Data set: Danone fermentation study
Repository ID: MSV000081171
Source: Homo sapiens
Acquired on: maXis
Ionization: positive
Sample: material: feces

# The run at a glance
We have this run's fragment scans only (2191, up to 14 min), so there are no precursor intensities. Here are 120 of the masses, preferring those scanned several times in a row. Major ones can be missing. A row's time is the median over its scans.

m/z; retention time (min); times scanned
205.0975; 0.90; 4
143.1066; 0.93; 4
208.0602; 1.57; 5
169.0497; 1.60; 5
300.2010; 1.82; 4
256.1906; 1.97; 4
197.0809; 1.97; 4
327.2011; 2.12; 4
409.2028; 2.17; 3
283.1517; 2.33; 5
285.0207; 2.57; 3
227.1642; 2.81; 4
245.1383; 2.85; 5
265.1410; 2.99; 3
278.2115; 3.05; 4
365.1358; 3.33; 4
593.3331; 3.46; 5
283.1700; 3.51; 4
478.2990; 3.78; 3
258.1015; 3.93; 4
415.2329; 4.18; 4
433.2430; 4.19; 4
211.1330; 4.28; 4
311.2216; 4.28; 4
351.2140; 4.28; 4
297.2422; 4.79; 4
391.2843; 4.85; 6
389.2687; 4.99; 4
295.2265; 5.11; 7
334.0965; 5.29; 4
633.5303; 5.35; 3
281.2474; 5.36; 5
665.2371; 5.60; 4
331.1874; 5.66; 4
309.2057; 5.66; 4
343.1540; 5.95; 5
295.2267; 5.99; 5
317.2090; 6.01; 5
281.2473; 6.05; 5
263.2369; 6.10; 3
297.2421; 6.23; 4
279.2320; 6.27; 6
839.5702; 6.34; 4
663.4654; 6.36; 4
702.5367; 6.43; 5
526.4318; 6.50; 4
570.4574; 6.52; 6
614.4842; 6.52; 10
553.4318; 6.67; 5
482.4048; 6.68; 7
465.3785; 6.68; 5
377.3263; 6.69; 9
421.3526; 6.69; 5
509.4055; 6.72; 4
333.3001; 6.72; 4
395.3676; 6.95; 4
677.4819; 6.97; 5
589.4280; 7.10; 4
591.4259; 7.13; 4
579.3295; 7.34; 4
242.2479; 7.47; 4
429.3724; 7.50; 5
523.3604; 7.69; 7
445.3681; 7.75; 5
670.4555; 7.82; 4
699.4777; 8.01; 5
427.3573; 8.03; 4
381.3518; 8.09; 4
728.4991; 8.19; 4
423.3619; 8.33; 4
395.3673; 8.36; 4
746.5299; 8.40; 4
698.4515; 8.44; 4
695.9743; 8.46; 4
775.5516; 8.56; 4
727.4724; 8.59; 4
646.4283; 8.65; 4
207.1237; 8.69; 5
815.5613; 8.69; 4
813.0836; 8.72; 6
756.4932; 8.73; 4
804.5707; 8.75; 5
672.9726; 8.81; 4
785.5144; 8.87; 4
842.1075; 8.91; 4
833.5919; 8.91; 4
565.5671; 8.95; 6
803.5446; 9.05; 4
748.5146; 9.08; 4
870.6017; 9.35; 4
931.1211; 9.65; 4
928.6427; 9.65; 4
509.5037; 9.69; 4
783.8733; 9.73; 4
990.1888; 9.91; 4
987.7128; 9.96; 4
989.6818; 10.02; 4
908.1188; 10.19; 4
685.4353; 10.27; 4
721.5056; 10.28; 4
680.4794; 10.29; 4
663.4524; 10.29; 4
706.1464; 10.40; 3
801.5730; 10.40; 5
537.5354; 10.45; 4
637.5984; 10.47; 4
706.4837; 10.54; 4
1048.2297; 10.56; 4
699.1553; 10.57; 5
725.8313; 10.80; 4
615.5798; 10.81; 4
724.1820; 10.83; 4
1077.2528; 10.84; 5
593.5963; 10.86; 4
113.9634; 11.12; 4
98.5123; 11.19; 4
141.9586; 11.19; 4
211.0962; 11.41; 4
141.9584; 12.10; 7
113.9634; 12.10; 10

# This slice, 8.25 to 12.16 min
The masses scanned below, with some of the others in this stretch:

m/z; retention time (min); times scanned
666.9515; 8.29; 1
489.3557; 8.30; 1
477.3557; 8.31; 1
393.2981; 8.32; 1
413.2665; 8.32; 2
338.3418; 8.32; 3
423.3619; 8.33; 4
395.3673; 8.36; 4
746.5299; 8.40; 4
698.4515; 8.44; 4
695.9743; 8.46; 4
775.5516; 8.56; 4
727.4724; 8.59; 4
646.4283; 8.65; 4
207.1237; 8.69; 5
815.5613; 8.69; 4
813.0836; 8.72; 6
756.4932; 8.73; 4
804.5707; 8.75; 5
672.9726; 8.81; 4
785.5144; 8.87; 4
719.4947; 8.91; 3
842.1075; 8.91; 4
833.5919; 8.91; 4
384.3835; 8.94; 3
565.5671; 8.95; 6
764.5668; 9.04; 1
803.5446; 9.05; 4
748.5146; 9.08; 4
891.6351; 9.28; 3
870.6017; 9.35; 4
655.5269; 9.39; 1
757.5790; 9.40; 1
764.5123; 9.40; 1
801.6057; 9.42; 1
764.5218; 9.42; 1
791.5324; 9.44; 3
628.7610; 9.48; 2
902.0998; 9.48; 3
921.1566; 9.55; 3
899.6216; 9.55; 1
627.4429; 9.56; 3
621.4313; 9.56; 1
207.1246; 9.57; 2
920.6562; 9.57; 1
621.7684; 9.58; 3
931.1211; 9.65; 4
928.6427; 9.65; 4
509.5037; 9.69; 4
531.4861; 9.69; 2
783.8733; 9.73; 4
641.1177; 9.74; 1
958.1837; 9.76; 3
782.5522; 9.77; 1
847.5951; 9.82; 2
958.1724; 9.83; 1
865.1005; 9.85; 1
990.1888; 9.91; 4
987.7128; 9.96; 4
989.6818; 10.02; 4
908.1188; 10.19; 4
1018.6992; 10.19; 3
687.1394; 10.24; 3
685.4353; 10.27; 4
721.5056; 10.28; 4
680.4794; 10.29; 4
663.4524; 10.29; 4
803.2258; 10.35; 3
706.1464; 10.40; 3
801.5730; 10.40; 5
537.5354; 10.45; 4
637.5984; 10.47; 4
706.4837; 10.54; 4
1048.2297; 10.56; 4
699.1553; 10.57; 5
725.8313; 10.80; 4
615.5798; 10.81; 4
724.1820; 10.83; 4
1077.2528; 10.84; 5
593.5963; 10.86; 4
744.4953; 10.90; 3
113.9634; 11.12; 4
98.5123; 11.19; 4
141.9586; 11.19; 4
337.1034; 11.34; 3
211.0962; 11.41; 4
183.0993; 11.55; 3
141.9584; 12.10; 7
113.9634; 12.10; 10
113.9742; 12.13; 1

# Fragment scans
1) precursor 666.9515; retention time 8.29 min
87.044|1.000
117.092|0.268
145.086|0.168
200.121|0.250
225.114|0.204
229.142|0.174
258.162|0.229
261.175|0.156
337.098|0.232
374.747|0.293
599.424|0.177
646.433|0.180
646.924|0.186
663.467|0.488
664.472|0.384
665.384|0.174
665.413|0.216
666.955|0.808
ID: By mass alone: 145.086 C7H13O3+, 87.044 C4H7O2+.

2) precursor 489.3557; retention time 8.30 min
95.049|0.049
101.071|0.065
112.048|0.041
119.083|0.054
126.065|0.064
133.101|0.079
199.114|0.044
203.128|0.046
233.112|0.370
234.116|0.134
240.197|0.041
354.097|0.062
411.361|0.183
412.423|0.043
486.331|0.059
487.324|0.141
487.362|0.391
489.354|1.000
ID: By mass alone: 133.101 C10H13+, 101.071 C4H9N2O+, 95.049 C6H7O+.

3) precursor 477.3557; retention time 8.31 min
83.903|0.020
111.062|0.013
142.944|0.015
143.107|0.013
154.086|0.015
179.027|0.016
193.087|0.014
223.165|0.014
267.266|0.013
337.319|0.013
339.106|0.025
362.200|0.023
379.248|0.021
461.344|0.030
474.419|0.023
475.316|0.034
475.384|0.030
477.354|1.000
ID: By mass alone: 154.086 C8H12NO2+, 143.107 C8H15O2+.

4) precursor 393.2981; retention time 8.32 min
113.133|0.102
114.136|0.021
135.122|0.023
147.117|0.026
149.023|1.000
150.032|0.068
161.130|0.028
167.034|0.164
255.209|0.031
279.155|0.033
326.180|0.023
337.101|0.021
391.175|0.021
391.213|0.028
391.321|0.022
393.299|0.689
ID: Ion C22H42NaO4+, likely [M+Na]+ of C22H42O4; structure open.

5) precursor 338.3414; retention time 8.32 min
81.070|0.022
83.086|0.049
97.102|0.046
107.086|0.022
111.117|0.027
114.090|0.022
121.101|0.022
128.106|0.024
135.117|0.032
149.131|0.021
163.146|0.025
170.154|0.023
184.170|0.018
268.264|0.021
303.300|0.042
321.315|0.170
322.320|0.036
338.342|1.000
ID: A weak lead: FA 22:1 amide, C22H43NO, [M+H]+.
Peak formulas, by exact mass:
- 338.342 precursor
- 321.315 C22H41O+ (loss of NH3)
- 268.264 C17H34NO+ (loss of C5H10)
- 184.170 C11H22NO+
- 170.154 C10H20NO+
- 135.117 C10H15+
- 128.106 C7H14NO+
- 121.101 C9H13+
- 111.117 C8H15+
- 107.086 C8H11+
- 97.102 C7H13+
- 83.086 C6H11+
- 81.070 C6H9+

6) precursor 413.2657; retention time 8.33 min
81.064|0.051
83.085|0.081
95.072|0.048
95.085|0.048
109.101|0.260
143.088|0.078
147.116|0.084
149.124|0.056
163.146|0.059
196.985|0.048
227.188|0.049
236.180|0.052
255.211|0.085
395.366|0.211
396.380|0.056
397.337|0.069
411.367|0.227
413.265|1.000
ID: Ion C24H38NaO4+, likely [M+Na]+ of C24H38O4; structure open.

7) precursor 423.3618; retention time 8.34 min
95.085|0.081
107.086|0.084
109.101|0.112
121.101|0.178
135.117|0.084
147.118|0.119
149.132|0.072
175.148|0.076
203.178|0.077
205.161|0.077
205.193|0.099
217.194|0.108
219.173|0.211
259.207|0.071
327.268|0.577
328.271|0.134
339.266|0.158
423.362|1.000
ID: Ion C30H47O+, likely [M+H]+ of C30H46O; structure open.
Peak formulas, by exact mass:
- 423.362 precursor
- 327.268 C23H35O+ (loss of C7H12)
- 219.173 C15H23O+
- 175.148 C13H19+
- 149.132 C11H17+
- 135.117 C10H15+
- 121.101 C9H13+
- 109.101 C8H13+
- 107.086 C8H11+
- 95.085 C7H11+

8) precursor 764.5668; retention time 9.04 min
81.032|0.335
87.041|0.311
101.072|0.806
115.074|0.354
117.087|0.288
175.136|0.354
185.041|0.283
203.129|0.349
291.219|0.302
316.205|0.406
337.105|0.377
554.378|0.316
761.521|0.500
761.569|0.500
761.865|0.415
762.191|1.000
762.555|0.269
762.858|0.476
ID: Tentative composition C42H79NNaO9+. Another ion of the same compound would help confirm this.

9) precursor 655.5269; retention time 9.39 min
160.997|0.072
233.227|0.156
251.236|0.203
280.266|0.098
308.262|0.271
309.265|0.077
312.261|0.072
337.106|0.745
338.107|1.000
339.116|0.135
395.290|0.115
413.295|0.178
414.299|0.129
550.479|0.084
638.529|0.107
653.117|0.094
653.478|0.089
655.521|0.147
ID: Ion formula C37H71N2O7+; adduct and structure open. This scan alone may not settle the call.

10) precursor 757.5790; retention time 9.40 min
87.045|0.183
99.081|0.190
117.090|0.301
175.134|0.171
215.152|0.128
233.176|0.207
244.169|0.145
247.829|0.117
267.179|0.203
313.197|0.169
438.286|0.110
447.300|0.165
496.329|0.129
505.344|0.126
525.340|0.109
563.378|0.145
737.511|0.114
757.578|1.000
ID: By mass alone: 99.081 C6H11O+, 87.045 C4H7O2+.

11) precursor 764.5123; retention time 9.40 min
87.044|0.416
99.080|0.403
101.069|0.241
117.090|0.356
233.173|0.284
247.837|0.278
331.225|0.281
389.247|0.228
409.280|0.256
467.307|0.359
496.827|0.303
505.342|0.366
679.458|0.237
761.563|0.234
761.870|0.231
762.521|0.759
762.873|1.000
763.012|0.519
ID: By mass alone: 87.044 C4H7O2+.

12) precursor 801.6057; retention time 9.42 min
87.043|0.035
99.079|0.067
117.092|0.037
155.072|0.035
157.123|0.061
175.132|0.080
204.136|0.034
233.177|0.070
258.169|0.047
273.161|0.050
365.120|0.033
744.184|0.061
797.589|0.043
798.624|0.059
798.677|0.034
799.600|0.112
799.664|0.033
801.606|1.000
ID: By mass alone: 117.092 C6H13O2+, 87.043 C4H7O2+.

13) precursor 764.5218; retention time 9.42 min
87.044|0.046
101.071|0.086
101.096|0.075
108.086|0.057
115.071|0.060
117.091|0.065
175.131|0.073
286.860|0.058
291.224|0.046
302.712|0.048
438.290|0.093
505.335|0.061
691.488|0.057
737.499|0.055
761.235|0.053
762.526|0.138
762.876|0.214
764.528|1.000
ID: By mass alone: 117.091 C6H13O2+, 101.096 C6H13O+, 101.071 C4H9N2O+, 87.044 C4H7O2+.

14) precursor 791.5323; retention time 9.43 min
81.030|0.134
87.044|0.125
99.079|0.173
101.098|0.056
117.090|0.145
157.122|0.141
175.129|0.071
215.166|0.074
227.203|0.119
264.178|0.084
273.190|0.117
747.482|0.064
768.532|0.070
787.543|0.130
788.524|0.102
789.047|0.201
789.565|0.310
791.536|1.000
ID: By mass alone: 157.122 C9H17O2+, 87.044 C4H7O2+.

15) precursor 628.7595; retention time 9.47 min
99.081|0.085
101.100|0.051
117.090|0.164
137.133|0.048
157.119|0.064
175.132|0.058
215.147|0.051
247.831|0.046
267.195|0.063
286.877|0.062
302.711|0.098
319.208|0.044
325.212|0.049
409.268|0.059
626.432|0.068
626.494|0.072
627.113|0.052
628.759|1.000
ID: Reads as inorganic or metal-containing ion. This scan alone may not settle the call.

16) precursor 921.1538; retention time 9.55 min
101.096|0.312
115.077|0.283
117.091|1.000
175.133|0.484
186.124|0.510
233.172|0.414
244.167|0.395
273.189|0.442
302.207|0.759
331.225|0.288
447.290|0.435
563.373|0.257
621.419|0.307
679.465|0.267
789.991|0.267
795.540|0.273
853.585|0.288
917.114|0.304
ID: By mass alone: 117.091 C6H13O2+, 101.096 C6H13O+.

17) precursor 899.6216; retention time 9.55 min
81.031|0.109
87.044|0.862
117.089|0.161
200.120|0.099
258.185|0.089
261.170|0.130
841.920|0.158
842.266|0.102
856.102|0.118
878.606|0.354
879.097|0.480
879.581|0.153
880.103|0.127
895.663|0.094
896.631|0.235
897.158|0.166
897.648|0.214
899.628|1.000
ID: By mass alone: 87.044 C4H7O2+.

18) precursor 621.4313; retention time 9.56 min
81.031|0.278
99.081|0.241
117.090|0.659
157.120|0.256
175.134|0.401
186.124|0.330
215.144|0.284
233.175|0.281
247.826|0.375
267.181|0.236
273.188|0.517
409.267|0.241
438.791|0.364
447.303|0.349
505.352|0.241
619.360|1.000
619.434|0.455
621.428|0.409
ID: By mass alone: 99.081 C6H11O+.

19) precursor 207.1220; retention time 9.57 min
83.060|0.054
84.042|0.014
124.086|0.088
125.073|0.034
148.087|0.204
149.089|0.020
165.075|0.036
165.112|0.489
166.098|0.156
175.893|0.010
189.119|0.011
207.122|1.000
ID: Mass differences fit C2H2O to 165.112. By mass alone: 148.087 C8H10N3+, 83.060 C4H7N2+.

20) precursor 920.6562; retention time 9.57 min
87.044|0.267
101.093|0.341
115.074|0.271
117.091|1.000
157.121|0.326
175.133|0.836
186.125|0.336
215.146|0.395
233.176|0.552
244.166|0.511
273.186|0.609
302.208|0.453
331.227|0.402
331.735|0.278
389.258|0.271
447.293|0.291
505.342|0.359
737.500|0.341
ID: By mass alone: 117.091 C6H13O2+, 87.044 C4H7O2+.

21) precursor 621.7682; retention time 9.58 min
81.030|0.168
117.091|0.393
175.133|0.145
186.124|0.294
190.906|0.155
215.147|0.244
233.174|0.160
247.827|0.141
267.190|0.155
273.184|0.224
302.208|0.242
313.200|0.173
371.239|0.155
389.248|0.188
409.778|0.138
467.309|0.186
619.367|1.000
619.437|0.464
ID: By mass alone: 117.091 C6H13O2+.

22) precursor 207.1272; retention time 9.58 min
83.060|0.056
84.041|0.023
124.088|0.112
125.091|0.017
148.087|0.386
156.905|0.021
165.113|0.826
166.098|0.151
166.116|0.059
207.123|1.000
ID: No annotation.

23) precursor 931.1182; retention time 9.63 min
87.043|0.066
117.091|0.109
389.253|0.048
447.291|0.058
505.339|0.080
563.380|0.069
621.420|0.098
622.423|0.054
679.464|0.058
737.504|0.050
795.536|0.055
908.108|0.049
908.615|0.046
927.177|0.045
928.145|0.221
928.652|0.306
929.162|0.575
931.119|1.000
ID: By mass alone: 117.091 C6H13O2+.

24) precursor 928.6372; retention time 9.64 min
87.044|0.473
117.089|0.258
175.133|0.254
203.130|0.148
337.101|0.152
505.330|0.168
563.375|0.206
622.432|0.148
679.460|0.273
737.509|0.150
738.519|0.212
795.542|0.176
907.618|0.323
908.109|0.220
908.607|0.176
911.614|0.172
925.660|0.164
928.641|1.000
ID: By mass alone: 87.044 C4H7O2+.

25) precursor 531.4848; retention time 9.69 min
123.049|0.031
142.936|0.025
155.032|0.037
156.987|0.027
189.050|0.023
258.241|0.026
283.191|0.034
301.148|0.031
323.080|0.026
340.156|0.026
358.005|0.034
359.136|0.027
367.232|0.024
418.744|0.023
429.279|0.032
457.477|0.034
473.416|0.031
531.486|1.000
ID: Ion formula C32H64N2NaO2+; adduct and structure open. Another ion of the same compound would help confirm this.

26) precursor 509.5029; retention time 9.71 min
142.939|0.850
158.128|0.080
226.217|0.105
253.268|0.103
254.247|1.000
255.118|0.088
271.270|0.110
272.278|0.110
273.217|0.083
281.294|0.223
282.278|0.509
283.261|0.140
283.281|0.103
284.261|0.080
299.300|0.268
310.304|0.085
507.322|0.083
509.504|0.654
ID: [M+H]+ of C32H64N2O2; a weak lead is N-[2-(tetradecanoylamino)ethyl]hexadecanamide, CCCCCCCCCCCCCCCC(=O)NCCNC(=O)CCCCCCCCCCCCC or something close to it. This scan alone may not settle the call.
Peak formulas, by exact mass:
- 509.504 precursor
- 282.278 C18H36NO+
- 281.294 C18H37N2+
- 254.247 C16H32NO+
- 226.217 C14H28NO+

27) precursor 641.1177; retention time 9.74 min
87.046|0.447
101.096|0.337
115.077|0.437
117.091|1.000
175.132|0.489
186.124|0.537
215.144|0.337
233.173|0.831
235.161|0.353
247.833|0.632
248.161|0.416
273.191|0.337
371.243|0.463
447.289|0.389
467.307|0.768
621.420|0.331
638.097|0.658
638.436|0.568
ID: By mass alone: 117.091 C6H13O2+, 101.096 C6H13O+.

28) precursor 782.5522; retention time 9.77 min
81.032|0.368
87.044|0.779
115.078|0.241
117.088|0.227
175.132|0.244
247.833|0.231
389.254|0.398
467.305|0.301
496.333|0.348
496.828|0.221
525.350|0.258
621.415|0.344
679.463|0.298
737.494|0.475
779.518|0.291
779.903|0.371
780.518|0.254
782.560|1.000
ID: Mass differences fit C2H7N to 737.494. By mass alone: 87.044 C4H7O2+.

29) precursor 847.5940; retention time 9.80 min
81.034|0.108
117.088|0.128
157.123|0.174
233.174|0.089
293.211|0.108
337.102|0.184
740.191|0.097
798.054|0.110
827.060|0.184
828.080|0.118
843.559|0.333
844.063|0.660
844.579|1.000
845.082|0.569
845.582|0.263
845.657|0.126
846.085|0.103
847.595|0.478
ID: By mass alone: 157.123 C9H17O2+, 81.034 C5H5O+.

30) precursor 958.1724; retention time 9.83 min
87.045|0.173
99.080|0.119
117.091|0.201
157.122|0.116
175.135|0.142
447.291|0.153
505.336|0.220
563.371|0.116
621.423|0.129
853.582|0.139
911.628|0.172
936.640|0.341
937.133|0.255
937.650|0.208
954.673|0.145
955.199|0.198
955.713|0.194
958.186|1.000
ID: By mass alone: 99.080 C6H11O+, 87.045 C4H7O2+.

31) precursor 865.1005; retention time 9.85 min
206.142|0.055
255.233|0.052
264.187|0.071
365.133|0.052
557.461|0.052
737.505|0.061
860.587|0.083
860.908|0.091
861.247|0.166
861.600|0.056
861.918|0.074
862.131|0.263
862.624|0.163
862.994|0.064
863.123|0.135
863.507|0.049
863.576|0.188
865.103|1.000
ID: Not annotated.

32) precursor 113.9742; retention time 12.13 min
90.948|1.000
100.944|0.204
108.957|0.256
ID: Reads as inorganic or metal-containing ion.

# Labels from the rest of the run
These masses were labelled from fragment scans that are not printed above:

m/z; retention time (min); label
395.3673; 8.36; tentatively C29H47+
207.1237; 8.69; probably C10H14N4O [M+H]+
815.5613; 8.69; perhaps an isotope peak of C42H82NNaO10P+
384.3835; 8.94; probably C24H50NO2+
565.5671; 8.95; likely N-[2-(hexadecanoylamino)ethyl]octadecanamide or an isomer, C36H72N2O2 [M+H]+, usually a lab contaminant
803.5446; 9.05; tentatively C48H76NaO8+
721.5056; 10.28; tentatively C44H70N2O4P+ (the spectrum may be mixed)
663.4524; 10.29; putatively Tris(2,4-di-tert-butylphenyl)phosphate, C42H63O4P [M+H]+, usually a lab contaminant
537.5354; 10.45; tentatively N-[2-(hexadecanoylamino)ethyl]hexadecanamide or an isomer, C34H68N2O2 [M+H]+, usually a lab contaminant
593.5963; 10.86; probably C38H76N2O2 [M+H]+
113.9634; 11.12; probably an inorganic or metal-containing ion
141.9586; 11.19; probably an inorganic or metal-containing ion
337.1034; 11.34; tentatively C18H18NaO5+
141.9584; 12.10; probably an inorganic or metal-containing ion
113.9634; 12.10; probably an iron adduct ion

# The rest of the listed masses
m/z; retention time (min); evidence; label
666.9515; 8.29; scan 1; unlabelled
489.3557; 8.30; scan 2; unlabelled
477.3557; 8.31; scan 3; unlabelled
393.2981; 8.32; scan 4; probably C22H42O4 [M+Na]+
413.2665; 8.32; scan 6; probably C24H38O4 [M+Na]+
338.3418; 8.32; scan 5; tentatively FA 22:1 amide, C22H43NO [M+H]+, usually a lab contaminant
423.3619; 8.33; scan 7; probably C30H46O [M+H]+
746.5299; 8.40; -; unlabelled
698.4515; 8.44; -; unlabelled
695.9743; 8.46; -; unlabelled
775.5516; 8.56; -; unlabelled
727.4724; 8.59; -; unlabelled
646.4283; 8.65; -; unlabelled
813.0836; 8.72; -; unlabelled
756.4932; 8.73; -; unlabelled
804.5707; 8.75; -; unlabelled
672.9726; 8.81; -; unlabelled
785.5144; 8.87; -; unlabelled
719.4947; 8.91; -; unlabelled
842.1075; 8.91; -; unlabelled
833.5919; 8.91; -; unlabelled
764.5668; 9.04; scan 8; tentatively C42H79NNaO9+
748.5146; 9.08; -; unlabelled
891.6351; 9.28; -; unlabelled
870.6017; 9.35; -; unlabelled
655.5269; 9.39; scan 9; probably C37H71N2O7+
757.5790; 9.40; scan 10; unlabelled
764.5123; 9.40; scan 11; unlabelled
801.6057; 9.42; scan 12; unlabelled
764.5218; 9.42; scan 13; unlabelled
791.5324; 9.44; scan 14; unlabelled
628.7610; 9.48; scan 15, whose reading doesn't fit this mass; unlabelled
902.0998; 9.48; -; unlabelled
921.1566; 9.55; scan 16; unlabelled
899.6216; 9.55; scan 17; unlabelled
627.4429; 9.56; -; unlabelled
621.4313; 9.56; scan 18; unlabelled
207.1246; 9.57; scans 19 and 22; unlabelled
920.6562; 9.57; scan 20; unlabelled
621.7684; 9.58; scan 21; unlabelled
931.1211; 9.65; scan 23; unlabelled
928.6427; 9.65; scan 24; unlabelled
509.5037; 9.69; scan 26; tentatively N-[2-(tetradecanoylamino)ethyl]hexadecanamide or an isomer, C32H64N2O2 [M+H]+, usually a lab contaminant
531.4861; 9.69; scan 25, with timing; probably [M+Na]+ of the molecule that gives 509.5037 (C32H64N2O2), usually a lab contaminant
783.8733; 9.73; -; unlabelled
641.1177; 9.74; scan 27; unlabelled
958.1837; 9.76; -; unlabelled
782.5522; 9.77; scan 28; unlabelled
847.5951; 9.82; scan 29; unlabelled
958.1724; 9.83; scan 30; unlabelled
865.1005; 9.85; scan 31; unlabelled
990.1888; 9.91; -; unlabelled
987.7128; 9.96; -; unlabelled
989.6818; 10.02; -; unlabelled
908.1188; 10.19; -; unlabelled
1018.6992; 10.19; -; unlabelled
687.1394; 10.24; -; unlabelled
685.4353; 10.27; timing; probably [M+Na]+ of the molecule that gives 663.4524 (putatively Tris(2,4-di-tert-butylphenyl)phosphate), usually a lab contaminant
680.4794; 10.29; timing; probably [M+NH4]+ of the molecule that gives 663.4524 (putatively Tris(2,4-di-tert-butylphenyl)phosphate), usually a lab contaminant
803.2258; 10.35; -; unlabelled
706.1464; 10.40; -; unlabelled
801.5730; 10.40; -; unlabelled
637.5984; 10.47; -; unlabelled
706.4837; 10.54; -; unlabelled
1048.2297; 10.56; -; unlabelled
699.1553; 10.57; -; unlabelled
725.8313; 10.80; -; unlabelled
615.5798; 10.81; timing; probably [M+Na]+ of the molecule that gives 593.5963 (C38H76N2O2)
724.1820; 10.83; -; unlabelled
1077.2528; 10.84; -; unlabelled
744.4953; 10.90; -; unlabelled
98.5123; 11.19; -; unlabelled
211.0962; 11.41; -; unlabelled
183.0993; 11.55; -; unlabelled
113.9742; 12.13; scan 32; probably an inorganic or metal-containing ion

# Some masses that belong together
- At 9.69 min, 2 masses probably come from one molecule, tentatively N-[2-(tetradecanoylamino)ethyl]hexadecanamide or an isomer (C32H64N2O2), usually a lab contaminant: 509.5037 [M+H]+ and 531.4861 [M+Na]+.
- At 10.29 min, 3 masses probably come from one molecule, putatively Tris(2,4-di-tert-butylphenyl)phosphate (C42H63O4P), usually a lab contaminant: 663.4524 [M+H]+, 685.4353 [M+Na]+ and 680.4794 [M+NH4]+.
- At 10.86 min, 2 masses probably come from one molecule, C38H76N2O2: 593.5963 [M+H]+ and 615.5798 [M+Na]+.